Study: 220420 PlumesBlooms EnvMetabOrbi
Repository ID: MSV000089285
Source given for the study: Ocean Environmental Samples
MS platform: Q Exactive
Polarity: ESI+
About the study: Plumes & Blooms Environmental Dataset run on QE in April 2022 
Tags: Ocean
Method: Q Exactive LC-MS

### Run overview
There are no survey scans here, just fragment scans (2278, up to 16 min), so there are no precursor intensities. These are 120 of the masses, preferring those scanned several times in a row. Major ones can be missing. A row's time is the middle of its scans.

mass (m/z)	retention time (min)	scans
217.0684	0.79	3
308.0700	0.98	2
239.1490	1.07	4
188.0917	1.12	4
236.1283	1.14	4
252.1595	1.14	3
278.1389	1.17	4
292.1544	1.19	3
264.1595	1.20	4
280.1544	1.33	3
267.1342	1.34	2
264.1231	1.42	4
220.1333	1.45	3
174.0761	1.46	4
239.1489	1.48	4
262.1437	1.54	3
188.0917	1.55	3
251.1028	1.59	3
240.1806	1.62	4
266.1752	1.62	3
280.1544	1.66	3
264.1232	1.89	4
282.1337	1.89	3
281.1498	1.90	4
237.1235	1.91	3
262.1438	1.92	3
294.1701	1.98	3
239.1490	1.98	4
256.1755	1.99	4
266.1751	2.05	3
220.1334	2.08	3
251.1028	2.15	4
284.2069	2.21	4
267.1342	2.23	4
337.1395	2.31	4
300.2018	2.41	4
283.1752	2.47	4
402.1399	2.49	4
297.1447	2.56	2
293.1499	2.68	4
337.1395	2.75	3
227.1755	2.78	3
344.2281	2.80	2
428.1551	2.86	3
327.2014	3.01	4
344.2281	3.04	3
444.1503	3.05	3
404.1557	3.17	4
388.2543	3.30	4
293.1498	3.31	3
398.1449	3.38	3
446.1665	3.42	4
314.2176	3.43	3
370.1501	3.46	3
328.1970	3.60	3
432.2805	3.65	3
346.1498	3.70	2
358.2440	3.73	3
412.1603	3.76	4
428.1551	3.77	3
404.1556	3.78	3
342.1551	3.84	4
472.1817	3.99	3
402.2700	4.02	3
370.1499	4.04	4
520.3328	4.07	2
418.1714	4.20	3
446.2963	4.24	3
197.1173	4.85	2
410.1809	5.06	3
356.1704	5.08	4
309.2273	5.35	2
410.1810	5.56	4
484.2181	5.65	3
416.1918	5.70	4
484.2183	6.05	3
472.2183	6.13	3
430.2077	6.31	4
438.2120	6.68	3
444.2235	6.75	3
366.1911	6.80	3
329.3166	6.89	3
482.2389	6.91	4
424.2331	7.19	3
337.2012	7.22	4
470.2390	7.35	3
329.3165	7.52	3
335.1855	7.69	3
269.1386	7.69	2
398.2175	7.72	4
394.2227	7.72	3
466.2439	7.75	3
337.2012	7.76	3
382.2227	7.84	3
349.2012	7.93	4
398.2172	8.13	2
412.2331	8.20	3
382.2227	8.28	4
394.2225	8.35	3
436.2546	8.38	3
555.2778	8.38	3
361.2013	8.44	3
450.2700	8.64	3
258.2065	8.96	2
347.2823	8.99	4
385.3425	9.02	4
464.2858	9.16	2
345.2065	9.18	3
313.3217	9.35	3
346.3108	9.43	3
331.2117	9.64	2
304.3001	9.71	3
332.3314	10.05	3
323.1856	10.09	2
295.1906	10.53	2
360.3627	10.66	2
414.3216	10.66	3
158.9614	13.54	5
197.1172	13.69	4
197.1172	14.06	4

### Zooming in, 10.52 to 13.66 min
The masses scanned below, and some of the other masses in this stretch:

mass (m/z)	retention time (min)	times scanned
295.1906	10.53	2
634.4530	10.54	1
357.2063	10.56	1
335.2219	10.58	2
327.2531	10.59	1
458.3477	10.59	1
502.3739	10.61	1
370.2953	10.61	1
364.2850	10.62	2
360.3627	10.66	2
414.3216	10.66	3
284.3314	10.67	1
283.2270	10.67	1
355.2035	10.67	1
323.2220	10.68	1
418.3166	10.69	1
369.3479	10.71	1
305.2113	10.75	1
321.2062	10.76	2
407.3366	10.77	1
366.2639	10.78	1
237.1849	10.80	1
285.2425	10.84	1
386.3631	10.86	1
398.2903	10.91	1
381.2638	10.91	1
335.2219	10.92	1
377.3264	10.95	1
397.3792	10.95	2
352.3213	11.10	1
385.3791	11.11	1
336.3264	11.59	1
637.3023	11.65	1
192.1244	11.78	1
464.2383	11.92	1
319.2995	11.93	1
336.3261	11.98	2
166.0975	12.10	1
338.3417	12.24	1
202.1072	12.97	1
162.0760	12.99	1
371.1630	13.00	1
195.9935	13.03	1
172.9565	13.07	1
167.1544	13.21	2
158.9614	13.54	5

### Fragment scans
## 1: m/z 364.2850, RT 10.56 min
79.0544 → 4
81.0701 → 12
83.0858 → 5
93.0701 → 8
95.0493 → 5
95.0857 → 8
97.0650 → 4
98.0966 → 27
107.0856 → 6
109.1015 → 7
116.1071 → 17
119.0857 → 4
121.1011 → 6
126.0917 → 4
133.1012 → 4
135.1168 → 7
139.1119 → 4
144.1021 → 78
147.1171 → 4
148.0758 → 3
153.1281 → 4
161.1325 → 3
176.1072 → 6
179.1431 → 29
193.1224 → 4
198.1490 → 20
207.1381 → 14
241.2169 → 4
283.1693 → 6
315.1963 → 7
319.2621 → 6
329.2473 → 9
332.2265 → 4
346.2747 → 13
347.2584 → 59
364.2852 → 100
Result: Peaks explained: 347.2584 C22H35O3+, 198.1490 C11H20NO2+, 179.1431 C12H19O+, 144.1021 C7H14NO2+, 116.1071 C6H14NO+, 98.0966 C6H12N+. Ion formula C22H38NO3+; adduct and structure open.

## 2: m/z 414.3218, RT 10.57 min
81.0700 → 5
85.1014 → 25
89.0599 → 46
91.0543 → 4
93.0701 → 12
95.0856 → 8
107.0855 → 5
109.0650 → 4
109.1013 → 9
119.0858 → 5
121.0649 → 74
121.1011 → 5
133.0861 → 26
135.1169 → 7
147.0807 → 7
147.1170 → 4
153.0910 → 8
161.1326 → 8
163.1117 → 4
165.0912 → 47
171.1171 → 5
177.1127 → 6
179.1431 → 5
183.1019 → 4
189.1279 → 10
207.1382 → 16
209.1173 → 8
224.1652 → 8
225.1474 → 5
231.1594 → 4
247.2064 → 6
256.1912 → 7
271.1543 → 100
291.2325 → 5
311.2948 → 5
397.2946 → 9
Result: Ion C23H44NO5+, likely [M+NH4]+ of C23H40O5; structure open.

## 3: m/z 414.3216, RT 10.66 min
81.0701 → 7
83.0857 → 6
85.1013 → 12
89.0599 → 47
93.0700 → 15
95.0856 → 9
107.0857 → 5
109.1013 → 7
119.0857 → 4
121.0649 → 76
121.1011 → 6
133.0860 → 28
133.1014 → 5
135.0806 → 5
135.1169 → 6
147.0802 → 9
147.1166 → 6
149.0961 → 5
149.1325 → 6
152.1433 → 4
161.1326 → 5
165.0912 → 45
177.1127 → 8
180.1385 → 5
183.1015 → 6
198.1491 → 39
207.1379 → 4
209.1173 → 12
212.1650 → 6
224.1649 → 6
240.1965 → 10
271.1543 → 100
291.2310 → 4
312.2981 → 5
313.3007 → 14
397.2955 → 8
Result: Assigned ions: 271.1543 C14H23O5+, 121.0649 C8H9O+. Ion formula C23H44NO5+; adduct and structure open.

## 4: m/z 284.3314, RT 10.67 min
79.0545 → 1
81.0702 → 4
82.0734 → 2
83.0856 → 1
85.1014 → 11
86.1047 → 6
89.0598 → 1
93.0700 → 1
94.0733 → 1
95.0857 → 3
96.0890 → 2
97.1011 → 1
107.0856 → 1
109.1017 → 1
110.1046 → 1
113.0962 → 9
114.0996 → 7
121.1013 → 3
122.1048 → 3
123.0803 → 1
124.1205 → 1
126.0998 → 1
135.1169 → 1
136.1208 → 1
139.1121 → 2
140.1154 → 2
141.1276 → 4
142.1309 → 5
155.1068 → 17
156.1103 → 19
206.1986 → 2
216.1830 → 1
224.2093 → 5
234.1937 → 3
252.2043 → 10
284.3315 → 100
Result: Low-mass fragments fit 85.1014 C6H13+, 81.0702 C6H9+, 79.0545 C6H7+. Formula: undetermined. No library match.

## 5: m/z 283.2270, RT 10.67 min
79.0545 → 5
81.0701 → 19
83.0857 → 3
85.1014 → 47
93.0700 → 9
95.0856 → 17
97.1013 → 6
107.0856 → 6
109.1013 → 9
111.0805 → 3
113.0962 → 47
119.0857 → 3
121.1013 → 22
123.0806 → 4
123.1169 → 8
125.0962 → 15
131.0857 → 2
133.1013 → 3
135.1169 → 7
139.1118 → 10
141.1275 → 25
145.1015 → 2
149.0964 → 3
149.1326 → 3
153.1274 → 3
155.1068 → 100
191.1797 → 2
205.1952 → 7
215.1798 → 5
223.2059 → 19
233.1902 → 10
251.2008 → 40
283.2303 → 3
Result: Fragments: 155.1068 C9H15O2+, 113.0962 C7H13O+. Ion formula C17H31O3+; adduct and structure open.

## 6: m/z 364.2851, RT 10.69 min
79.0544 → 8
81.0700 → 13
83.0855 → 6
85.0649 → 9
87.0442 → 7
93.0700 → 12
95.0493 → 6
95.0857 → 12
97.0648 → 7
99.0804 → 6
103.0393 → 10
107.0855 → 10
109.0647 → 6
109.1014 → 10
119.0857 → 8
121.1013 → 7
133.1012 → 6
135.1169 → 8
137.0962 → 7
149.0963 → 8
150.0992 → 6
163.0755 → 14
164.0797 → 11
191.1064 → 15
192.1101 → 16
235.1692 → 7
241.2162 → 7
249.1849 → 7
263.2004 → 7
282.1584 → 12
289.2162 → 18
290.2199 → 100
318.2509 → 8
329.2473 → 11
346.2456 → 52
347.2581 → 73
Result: Neutral losses: NH3 to 347.2581, H2O + NH3 to 329.2473. Ion C22H38NO3+, likely [M+NH4]+ of C22H34O3; structure open.

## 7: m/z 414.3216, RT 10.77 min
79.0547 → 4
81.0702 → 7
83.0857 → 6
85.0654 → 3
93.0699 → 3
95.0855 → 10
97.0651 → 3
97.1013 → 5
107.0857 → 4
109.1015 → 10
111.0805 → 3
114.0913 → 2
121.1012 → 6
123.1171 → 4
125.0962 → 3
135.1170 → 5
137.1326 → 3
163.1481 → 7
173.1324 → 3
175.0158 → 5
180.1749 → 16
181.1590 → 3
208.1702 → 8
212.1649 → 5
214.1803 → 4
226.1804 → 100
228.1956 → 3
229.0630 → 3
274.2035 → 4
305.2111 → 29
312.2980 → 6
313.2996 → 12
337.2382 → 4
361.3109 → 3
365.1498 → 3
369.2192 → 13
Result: Tentative composition C23H44NO5+. This scan alone may not settle the call.

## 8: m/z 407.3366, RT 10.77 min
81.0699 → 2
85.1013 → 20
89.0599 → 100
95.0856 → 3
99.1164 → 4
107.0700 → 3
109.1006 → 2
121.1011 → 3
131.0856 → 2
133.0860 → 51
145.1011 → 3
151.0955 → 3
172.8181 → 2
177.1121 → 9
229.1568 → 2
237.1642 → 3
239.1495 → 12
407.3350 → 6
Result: [M+H]+ of C22H46O6. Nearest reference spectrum Laureth-5, CCCCCCCCCCCCOCCOCCOCCOCCOCCO; the fit is partial, so an isomer is as likely. Chain isomers are possible.

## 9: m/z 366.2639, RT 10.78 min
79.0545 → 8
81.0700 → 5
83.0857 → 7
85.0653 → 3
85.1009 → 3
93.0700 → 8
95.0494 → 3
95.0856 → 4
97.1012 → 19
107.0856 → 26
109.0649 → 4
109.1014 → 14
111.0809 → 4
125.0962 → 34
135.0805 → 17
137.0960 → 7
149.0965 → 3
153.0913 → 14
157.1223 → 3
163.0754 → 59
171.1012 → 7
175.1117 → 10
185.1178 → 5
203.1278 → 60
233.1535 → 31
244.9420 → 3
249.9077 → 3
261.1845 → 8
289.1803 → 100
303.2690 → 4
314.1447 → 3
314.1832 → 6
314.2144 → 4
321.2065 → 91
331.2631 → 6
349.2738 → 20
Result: Ion formula C21H36NO4+; adduct and structure open.

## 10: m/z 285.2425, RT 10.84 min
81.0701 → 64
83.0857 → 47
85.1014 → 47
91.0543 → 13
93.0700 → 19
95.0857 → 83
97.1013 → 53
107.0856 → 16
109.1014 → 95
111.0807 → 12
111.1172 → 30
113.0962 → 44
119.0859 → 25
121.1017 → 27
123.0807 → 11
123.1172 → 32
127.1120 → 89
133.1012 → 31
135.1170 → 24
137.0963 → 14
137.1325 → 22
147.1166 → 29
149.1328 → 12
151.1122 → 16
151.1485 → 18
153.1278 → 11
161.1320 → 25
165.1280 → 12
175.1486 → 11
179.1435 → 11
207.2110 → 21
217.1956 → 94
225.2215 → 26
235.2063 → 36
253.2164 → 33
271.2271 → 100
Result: Ion formula C17H33O3+; adduct and structure open.

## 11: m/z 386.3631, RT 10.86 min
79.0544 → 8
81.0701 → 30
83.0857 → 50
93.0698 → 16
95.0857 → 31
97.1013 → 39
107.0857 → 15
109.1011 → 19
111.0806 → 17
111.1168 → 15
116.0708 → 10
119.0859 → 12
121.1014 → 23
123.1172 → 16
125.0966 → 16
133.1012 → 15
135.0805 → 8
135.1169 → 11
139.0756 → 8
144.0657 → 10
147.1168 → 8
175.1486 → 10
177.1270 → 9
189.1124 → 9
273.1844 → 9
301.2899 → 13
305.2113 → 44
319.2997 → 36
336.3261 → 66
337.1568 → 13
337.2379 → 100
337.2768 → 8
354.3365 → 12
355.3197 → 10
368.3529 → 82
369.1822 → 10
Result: Neutral losses: H2O to 368.3529, CH4O to 354.3365. Ion C23H48NO3+, likely [M+H]+ of C23H47NO3; structure open. Likely class: Fatty Acyls.

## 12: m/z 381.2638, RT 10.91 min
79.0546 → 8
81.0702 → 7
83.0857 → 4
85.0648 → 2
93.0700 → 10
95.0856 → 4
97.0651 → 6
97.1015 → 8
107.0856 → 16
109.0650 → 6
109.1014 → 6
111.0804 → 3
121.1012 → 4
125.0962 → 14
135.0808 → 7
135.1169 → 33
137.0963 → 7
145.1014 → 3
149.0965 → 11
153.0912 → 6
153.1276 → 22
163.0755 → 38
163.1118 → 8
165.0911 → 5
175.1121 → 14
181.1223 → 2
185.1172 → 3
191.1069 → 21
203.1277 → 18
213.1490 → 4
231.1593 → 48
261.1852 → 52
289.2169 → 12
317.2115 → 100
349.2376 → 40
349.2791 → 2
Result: Ion formula C22H37O5+; adduct and structure open.

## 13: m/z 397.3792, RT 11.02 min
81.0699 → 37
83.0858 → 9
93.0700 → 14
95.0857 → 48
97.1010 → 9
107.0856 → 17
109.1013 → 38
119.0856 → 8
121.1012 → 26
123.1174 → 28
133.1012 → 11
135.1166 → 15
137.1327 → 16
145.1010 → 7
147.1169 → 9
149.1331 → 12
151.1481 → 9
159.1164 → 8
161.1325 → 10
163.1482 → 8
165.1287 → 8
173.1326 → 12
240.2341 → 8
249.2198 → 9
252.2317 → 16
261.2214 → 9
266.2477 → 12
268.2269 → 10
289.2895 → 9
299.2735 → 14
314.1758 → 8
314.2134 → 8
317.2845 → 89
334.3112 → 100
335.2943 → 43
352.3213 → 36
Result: Neutral losses: C2H7N to 352.3213. Low-mass fragments fit 123.1174 C9H15+, 121.1012 C9H13+, 109.1013 C8H13+, 95.0857 C7H11+, 81.0699 C6H9+. Tentative formulas, best first: C24H49N2O2+, score 0.35. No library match.

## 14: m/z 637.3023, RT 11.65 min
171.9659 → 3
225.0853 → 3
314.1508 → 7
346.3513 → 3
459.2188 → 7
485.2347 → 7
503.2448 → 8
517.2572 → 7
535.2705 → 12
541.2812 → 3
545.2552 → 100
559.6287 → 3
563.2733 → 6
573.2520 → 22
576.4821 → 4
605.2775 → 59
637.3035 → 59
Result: Ion C37H41N4O6+, likely [M+H]+ of C37H40N4O6; structure open. Likely class: Tetrapyrroles and derivatives.
Candidates for C37H40N4O6 [M+H]+, with the chance of each:
  C=Cc1c(C)c2cc3nc(c(CC(=O)OC)c4nc(cc5[nH]c(cc1[nH]2)c(C)c5CC)C(C)=C4C(=O)OC)C(=CCC(=O)OC)C3C 0.26
  C=Cc1c(C)c2cc3nc(c(CCC(=O)OC)c4nc(cc5[nH]c(cc1[nH]2)c(C)c5CC)C(C)=C4C(=O)OC)C(CCC(=O)O)=C3C 0.03
  other 0.71

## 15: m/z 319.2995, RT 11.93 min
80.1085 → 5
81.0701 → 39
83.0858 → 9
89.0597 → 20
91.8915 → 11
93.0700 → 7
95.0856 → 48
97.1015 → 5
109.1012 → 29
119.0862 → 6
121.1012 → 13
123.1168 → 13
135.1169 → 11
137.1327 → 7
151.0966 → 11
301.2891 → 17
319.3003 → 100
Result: Tentative composition C22H39O+.

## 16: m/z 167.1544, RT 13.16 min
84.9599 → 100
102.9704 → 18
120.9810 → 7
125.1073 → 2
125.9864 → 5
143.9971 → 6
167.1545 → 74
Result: Tentative composition C10H19N2+. The call may need more than this one scan. Much of the strong signal is not assigned to this ion.

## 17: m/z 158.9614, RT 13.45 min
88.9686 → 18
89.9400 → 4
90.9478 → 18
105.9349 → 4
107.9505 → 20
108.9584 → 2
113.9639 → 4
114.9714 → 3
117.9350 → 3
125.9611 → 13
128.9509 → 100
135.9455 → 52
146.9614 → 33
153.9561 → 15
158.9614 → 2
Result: Likely salt cluster ion.

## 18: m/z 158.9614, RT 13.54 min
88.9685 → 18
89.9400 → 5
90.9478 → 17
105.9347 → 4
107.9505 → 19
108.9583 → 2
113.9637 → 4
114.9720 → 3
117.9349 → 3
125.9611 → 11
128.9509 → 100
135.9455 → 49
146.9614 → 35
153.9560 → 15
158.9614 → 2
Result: Likely salt cluster ion.

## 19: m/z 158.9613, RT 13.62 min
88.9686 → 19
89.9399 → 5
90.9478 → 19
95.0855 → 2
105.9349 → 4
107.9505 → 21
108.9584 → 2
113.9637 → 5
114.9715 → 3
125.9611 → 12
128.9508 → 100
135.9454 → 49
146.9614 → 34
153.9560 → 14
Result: Likely salt cluster ion.

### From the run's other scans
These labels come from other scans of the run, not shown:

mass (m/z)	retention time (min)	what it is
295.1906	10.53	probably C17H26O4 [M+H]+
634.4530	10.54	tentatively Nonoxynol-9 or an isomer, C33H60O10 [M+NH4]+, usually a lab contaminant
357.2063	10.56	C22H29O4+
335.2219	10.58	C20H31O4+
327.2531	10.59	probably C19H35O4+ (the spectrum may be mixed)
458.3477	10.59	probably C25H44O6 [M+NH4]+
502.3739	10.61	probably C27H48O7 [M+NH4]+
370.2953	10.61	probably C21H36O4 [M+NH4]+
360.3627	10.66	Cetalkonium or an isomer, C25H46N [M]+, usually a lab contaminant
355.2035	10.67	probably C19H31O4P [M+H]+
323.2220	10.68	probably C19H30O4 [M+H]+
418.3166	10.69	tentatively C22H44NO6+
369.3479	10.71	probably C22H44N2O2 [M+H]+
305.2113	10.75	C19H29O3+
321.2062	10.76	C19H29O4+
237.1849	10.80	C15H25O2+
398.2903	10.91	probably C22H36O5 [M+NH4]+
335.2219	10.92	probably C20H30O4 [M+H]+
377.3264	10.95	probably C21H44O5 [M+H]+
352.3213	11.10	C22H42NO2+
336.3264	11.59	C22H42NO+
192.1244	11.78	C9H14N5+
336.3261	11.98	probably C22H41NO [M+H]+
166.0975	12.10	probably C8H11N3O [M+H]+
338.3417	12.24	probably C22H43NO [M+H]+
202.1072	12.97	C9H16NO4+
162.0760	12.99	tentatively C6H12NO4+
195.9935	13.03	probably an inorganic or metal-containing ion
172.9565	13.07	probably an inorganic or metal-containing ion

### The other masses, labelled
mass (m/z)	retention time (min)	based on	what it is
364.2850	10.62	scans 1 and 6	probably C22H34O3 [M+NH4]+
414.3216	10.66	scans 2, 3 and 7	probably C23H40O5 [M+NH4]+
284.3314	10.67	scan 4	no label
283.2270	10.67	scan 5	C17H31O3+
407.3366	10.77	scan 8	tentatively Laureth-5 or an isomer, C22H46O6 [M+H]+, usually a lab contaminant
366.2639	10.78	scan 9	C21H36NO4+
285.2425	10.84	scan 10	C17H33O3+
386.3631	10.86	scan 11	probably C23H47NO3 [M+H]+
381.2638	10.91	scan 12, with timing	probably [M+H]+ of the molecule that gives 398.2903 (C22H36O5)
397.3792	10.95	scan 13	no label
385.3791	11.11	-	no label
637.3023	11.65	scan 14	probably C37H40N4O6 [M+H]+
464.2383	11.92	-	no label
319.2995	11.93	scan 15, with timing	probably [M+H-NH3]+ of the molecule that gives 336.3261 (C22H41NO)
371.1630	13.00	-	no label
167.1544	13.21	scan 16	tentatively C10H19N2+ (the spectrum may be mixed)
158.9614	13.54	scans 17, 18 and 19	probably a salt cluster ion

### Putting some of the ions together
- At 10.91 min, 2 masses probably come from one molecule, C22H36O5: 398.2903 [M+NH4]+ and 381.2638 [M+H]+.
- At 11.98 min, 2 masses probably come from one molecule, C22H41NO: 336.3261 [M+H]+ and 319.2995 [M+H-NH3]+.